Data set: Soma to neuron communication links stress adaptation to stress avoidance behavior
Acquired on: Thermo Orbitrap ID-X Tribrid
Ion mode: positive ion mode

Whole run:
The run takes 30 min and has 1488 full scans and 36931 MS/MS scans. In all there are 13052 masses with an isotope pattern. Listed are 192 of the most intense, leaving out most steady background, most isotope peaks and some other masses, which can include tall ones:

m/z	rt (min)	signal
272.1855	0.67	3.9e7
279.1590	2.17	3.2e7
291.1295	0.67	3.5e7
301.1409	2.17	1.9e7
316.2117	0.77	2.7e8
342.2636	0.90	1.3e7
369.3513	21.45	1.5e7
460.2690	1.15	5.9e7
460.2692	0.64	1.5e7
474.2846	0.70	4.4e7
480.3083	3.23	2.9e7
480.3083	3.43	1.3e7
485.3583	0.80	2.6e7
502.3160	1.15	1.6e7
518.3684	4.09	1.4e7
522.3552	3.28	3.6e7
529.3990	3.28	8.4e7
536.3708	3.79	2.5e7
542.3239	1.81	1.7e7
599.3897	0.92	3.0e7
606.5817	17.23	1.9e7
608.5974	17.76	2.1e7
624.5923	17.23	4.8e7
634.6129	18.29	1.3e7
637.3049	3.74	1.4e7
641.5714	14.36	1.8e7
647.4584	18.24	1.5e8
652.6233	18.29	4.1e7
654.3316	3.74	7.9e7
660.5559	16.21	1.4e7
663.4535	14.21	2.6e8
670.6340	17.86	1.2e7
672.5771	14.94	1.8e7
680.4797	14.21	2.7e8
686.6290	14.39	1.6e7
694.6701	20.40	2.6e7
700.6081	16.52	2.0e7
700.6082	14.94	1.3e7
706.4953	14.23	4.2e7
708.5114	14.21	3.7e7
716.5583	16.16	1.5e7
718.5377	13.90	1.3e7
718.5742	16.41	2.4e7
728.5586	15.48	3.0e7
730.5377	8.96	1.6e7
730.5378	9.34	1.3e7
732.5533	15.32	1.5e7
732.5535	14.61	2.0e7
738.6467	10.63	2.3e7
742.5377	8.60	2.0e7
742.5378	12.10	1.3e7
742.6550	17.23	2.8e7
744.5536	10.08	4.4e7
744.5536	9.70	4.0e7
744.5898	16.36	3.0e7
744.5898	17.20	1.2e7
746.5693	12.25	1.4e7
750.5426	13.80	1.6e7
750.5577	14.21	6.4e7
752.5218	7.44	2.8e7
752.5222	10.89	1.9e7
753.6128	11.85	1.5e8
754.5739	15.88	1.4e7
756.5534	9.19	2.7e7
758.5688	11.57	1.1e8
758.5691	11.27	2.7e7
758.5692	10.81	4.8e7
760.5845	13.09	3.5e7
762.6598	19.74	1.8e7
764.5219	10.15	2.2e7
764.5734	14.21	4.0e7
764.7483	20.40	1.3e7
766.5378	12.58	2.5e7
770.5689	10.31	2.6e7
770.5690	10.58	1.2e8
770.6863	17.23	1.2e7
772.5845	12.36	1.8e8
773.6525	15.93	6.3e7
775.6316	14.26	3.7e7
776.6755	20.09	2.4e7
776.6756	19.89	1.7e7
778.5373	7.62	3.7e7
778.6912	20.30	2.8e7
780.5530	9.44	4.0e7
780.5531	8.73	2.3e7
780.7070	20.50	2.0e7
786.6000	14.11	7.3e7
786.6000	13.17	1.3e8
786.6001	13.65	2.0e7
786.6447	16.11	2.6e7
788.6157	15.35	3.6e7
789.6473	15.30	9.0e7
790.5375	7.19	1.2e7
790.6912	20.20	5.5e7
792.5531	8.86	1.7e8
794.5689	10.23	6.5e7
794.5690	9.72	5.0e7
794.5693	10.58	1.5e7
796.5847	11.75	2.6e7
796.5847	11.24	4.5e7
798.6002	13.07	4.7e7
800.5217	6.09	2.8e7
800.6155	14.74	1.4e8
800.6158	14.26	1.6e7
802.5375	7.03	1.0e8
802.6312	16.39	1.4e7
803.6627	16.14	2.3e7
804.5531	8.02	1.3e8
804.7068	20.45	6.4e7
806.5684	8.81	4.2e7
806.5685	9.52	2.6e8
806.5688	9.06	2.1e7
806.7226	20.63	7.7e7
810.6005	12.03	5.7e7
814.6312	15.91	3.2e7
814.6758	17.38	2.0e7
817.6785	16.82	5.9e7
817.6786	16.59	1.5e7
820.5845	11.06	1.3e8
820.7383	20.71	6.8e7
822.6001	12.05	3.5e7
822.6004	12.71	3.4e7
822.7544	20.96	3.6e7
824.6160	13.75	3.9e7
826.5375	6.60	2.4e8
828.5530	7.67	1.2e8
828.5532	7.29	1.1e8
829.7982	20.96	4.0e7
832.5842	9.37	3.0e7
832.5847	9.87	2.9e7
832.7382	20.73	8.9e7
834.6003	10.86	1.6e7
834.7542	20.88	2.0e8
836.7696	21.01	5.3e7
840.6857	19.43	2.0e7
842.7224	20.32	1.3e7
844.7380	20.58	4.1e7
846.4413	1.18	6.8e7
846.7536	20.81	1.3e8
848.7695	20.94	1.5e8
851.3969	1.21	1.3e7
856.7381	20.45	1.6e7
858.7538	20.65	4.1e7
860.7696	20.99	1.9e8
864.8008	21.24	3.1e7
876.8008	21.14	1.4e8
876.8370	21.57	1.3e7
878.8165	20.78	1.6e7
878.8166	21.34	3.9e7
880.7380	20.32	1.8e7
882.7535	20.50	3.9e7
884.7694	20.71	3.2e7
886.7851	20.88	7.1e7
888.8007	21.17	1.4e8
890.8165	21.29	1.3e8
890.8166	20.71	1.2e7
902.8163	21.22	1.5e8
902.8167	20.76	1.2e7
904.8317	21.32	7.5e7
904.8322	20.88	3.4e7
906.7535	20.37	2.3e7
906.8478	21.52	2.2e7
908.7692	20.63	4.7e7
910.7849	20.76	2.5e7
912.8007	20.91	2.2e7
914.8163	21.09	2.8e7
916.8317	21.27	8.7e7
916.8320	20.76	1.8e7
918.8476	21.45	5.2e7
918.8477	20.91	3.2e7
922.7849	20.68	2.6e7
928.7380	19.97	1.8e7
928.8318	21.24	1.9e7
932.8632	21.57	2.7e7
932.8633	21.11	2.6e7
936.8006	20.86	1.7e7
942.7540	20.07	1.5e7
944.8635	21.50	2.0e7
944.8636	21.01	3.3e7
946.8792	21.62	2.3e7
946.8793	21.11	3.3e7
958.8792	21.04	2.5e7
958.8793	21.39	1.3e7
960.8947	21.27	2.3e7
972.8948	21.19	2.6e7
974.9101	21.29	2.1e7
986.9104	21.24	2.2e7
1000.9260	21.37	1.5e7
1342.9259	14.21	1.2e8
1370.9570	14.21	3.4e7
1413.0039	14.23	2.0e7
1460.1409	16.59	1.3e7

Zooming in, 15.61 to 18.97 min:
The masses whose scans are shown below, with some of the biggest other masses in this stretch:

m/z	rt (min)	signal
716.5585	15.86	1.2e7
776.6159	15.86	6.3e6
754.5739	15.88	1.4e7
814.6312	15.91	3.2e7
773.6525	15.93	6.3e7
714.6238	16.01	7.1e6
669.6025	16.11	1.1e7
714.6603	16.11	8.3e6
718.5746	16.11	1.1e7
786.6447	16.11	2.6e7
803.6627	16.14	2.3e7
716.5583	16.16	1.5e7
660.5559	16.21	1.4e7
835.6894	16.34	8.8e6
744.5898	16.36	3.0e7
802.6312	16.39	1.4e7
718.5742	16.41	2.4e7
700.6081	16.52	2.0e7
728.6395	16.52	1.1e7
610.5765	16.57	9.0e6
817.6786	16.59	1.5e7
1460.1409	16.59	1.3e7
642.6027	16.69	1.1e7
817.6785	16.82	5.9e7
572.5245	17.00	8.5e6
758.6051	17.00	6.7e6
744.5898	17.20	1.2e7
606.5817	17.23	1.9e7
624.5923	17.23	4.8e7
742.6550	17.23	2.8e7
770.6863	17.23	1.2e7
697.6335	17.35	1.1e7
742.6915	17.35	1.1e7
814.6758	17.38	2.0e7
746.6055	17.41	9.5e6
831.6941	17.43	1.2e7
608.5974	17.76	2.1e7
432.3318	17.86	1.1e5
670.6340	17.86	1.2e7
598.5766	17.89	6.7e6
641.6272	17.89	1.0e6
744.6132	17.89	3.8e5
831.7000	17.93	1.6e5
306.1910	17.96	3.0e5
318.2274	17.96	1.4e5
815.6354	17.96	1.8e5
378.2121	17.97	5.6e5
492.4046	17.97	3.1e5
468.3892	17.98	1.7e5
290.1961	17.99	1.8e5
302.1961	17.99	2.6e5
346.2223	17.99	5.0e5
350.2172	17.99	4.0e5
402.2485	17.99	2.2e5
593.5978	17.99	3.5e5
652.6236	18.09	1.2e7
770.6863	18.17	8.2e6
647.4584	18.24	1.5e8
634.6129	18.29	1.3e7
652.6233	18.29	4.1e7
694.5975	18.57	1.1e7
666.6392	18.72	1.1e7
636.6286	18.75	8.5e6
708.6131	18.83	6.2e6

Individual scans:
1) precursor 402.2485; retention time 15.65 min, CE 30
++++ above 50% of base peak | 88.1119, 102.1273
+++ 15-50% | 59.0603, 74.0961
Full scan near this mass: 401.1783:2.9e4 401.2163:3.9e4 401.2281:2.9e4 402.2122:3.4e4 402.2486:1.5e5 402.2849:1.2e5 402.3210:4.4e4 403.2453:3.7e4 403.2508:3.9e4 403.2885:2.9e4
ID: Tentative composition C20H36NO7+. This scan alone may not settle the call. The spectrum may be mixed.

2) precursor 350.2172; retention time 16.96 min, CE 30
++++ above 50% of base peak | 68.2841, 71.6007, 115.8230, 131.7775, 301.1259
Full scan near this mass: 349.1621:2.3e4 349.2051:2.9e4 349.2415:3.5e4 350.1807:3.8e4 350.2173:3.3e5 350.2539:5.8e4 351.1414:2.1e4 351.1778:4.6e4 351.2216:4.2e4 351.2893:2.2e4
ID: Tentative composition C16H32NO7+. This ion alone may not settle the call. Much of the strong signal is not assigned to this ion.

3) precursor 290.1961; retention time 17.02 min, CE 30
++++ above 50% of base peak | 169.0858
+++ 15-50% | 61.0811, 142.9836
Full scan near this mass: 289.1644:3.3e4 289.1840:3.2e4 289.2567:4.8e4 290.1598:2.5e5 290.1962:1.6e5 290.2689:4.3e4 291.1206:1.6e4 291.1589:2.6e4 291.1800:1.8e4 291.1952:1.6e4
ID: Tentative composition C14H28NO5+. This scan alone may not settle the call. Much of the strong signal is not assigned to this ion. The spectrum may be mixed.

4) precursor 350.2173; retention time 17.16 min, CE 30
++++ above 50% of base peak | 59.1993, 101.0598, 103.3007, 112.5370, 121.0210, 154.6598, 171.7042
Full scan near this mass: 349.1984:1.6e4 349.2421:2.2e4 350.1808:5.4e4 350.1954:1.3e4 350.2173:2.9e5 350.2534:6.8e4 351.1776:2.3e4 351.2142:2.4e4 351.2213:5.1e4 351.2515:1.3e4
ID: Tentative composition C16H32NO7+. This ion alone may not settle the call. Much of the strong signal is not assigned to this ion.

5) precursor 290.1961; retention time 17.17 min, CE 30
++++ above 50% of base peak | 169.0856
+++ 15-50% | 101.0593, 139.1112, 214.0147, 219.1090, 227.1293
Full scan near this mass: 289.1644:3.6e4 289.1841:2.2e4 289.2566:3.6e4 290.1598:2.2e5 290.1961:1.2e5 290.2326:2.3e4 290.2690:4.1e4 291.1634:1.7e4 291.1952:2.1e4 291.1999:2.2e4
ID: Tentative composition C14H28NO5+. This scan alone may not settle the call. The spectrum may be mixed.

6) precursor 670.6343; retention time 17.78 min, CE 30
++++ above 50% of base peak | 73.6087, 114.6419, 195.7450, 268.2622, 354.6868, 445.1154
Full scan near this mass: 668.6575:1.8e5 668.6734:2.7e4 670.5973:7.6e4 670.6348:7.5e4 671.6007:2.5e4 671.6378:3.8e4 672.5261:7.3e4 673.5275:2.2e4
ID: Likely the lipid Cer 41:0;O4 (C41H83NO5, [M+H]+). Much of the strong signal is not assigned to this ion. The spectrum may be mixed.

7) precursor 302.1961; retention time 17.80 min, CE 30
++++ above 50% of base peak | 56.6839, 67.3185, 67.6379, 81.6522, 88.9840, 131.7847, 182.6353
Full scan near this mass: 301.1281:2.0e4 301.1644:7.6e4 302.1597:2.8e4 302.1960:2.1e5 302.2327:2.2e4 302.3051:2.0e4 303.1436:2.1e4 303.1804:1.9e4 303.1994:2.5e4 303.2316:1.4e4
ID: Tentative composition C15H28NO5+. This scan alone may not settle the call. Much of the strong signal is not assigned to this ion.

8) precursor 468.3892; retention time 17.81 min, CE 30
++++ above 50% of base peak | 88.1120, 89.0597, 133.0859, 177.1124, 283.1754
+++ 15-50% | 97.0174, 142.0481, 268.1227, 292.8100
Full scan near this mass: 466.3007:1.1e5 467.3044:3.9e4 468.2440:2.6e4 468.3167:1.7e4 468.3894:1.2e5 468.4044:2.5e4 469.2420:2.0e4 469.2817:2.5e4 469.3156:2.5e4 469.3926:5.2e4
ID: Tentative composition C24H54NO7+. Class: Organooxygen compounds.

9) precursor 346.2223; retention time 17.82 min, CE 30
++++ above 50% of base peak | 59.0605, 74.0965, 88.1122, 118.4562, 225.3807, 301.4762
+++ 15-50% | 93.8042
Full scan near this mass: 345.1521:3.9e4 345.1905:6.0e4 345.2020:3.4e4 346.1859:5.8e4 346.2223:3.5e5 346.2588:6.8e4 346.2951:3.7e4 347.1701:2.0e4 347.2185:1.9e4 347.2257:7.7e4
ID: The ion is C17H32NO6+. This scan alone may not settle the call. Much of the strong signal is not assigned to this ion.

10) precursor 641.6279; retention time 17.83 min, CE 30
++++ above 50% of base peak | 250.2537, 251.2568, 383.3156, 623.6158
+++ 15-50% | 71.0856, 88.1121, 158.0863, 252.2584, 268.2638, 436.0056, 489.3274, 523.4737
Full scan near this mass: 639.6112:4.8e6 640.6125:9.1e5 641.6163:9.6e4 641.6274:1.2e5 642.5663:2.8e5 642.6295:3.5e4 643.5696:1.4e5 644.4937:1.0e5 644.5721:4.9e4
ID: Mass differences fit H2O to 623.6158. Tentative composition C40H82NO4+. What was isolated is the M+1 isotope of that ion.

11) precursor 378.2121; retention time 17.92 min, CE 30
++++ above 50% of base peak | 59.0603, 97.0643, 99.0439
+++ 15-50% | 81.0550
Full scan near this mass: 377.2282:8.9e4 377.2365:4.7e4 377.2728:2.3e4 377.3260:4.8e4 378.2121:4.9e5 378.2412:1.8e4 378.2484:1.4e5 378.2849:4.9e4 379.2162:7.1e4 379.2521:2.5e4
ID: The ion is C17H32NO8+. This scan alone may not settle the call.

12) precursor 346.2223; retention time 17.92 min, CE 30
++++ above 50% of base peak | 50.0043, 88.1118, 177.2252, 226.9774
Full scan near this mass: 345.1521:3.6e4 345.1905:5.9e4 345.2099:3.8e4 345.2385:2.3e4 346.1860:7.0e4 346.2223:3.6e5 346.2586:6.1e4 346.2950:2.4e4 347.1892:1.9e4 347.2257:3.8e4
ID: The ion is C17H32NO6+. This scan alone may not settle the call. Much of the strong signal is not assigned to this ion.

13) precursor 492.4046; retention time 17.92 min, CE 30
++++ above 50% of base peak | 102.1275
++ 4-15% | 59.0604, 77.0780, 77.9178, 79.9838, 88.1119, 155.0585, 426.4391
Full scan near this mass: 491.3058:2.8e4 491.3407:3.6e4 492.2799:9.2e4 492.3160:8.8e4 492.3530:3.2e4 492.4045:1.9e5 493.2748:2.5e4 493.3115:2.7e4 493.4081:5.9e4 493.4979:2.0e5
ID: Assigned ions: 102.1275 C6H16N+, 88.1119 C5H14N+. Tentative composition C30H54NO4+. The spectrum may be mixed.

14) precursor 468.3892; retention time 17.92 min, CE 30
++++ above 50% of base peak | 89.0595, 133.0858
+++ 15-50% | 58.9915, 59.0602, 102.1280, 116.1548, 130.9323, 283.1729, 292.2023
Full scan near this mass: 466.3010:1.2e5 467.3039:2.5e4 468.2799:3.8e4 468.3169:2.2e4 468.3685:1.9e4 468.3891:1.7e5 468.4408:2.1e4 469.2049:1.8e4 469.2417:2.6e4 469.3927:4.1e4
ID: Tentative composition C24H54NO7+. This scan alone may not settle the call.

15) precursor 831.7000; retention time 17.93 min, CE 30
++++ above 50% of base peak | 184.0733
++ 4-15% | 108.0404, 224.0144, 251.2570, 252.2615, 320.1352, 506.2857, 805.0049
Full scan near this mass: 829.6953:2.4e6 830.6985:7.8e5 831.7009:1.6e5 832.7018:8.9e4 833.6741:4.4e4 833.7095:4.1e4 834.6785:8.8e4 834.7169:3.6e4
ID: A weak lead: PC O-40:1, C48H96NO7P, [M+H]+. What was isolated is the M+1 isotope of that ion.

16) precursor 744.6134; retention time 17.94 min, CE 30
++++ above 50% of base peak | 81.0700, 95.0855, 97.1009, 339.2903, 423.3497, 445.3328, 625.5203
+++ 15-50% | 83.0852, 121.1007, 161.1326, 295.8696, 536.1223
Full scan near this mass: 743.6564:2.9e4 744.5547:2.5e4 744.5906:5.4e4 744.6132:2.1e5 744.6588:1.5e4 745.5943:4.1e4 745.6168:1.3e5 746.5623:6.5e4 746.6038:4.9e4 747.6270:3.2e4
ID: Tentative composition C46H82NO6+. This scan alone may not settle the call.

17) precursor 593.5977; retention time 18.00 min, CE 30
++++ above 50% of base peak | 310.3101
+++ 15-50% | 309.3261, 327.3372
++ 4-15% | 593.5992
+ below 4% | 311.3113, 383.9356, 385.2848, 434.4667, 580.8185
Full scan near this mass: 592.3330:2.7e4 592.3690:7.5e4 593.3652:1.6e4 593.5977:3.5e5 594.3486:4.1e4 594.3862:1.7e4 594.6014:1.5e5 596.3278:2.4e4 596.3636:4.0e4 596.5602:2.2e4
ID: Peaks explained: 327.3372 C20H43N2O+, 310.3101 C20H40NO+, 309.3261 C20H41N2+. The ion is C38H77N2O2+. Class: Fatty Acyls.

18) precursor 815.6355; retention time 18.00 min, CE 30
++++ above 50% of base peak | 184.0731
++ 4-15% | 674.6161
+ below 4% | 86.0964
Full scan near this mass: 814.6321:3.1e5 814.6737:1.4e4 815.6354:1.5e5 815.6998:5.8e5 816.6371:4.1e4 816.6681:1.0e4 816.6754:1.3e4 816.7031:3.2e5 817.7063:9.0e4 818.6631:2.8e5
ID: The ion is C46H89NO8P+. What was isolated is the M+1 isotope of that ion. The spectrum may be mixed.

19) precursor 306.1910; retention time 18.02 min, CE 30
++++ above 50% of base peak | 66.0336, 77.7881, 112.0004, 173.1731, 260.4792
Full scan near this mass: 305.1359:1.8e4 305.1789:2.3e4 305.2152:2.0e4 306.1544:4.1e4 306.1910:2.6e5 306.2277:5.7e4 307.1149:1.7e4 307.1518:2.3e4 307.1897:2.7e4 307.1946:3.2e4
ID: Tentative composition C14H28NO6+. This ion alone may not settle the call.

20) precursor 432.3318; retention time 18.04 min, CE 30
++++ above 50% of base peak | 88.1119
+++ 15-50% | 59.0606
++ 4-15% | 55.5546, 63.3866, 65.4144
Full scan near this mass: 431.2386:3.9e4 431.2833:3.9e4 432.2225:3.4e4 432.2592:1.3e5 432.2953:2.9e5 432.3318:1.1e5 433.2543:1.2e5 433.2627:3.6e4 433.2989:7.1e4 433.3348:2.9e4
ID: The ion is C23H46NO6+. This scan alone may not settle the call. The spectrum may be mixed.

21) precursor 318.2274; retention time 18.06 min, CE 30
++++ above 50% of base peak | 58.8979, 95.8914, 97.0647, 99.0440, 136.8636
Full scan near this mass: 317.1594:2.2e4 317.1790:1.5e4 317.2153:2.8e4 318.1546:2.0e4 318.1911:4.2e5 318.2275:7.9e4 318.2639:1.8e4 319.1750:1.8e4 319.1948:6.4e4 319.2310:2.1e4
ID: Tentative composition C16H32NO5+. This scan alone may not settle the call. Much of the strong signal is not assigned to this ion. The spectrum may be mixed.

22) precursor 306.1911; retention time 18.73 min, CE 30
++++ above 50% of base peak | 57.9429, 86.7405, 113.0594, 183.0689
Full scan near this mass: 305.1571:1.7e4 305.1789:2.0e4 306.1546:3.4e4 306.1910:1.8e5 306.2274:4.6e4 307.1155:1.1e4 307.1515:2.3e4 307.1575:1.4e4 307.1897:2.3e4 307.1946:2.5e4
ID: Tentative composition C14H28NO6+. This scan alone may not settle the call. Much of the strong signal is not assigned to this ion.

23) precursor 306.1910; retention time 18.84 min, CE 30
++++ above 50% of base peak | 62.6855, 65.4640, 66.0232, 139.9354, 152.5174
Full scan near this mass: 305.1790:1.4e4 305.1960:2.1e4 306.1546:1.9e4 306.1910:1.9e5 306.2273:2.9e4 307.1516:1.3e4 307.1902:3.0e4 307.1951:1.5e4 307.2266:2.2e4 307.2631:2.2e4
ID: Tentative composition C14H28NO6+. This scan alone may not settle the call. Much of the strong signal is not assigned to this ion.

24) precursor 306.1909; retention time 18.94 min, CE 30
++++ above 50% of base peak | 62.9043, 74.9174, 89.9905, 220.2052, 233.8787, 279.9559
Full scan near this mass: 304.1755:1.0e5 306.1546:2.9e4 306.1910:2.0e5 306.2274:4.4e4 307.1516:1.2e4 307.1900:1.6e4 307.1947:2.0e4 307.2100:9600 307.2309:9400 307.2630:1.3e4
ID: Tentative composition C14H28NO6+. This scan alone may not settle the call. Much of the strong signal is not assigned to this ion.

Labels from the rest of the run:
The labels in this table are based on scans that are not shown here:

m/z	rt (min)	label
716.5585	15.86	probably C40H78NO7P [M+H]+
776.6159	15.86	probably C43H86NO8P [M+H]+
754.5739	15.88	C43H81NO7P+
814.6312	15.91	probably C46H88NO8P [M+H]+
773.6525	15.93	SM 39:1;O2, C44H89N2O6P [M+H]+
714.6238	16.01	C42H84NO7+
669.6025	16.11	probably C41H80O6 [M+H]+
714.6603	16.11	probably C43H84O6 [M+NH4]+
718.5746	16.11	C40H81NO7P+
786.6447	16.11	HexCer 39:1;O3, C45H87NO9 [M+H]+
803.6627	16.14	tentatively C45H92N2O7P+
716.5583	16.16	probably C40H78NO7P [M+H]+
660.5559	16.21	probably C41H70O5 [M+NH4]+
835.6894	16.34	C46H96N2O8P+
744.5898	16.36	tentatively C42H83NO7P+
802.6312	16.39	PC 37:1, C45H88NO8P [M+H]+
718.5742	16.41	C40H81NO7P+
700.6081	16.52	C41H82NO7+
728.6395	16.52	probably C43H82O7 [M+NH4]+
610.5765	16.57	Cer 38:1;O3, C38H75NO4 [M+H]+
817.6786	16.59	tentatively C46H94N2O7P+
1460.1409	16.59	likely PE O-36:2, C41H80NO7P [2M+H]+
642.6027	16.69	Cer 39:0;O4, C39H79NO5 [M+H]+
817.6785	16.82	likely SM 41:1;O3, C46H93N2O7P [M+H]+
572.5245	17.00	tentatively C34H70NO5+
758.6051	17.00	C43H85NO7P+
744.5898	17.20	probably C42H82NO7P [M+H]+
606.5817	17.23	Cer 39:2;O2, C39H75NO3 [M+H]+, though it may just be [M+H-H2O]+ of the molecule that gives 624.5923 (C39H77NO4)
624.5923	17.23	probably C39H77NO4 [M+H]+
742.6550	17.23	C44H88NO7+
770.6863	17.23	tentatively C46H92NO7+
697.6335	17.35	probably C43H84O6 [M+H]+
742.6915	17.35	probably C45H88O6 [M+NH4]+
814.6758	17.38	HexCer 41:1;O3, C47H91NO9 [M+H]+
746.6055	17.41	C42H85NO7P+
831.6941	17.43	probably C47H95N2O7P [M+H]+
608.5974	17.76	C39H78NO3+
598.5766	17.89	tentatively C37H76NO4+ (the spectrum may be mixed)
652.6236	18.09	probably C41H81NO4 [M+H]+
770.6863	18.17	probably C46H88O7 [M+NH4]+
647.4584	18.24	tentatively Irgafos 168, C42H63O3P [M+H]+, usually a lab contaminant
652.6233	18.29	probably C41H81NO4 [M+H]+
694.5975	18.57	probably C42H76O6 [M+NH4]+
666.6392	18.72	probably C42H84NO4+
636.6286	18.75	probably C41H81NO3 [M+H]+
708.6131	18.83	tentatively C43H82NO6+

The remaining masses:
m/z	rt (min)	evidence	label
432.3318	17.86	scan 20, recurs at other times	probably C23H46NO6+ (the spectrum may be mixed) (perhaps background, or a peak's tail)
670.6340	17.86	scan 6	likely Cer 41:0;O4, C41H83NO5 [M+H]+ (the spectrum may be mixed)
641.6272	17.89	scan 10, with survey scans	probably an isotope peak of 640.6238
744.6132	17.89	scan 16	tentatively C46H82NO6+
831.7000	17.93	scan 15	perhaps an isotope peak of C48H97NO7P+
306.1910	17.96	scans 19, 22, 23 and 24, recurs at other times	tentatively C14H28NO6+ (perhaps background, or a peak's tail)
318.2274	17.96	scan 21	tentatively C16H32NO5+ (the spectrum may be mixed)
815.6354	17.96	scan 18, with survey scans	probably an isotope peak of 814.6319
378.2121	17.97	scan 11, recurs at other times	probably C17H32NO8+ (perhaps background, or a peak's tail)
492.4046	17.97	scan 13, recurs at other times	tentatively C30H54NO4+ (the spectrum may be mixed) (perhaps background, or a peak's tail)
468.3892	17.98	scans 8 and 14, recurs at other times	tentatively C24H54NO7+ (perhaps background, or a peak's tail)
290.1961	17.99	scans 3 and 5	tentatively C14H28NO5+ (the spectrum may be mixed)
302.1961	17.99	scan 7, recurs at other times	tentatively C15H28NO5+ (the spectrum may be mixed) (perhaps background, or a peak's tail)
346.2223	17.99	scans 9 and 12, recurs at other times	probably C17H32NO6+ (the spectrum may be mixed) (perhaps background, or a peak's tail)
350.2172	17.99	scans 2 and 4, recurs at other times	tentatively C16H32NO7+ (the spectrum may be mixed) (perhaps background, or a peak's tail)
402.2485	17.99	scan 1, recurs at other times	tentatively C20H36NO7+ (the spectrum may be mixed) (perhaps background, or a peak's tail)
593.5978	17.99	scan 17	C38H77N2O2+
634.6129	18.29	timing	probably [M+H-H2O]+ of the molecule that gives 652.6233 (C41H81NO4)

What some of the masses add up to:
- At 18.29 min, 2 masses probably come from one molecule, C41H81NO4: 652.6233 [M+H]+ and 634.6129 [M+H-H2O]+.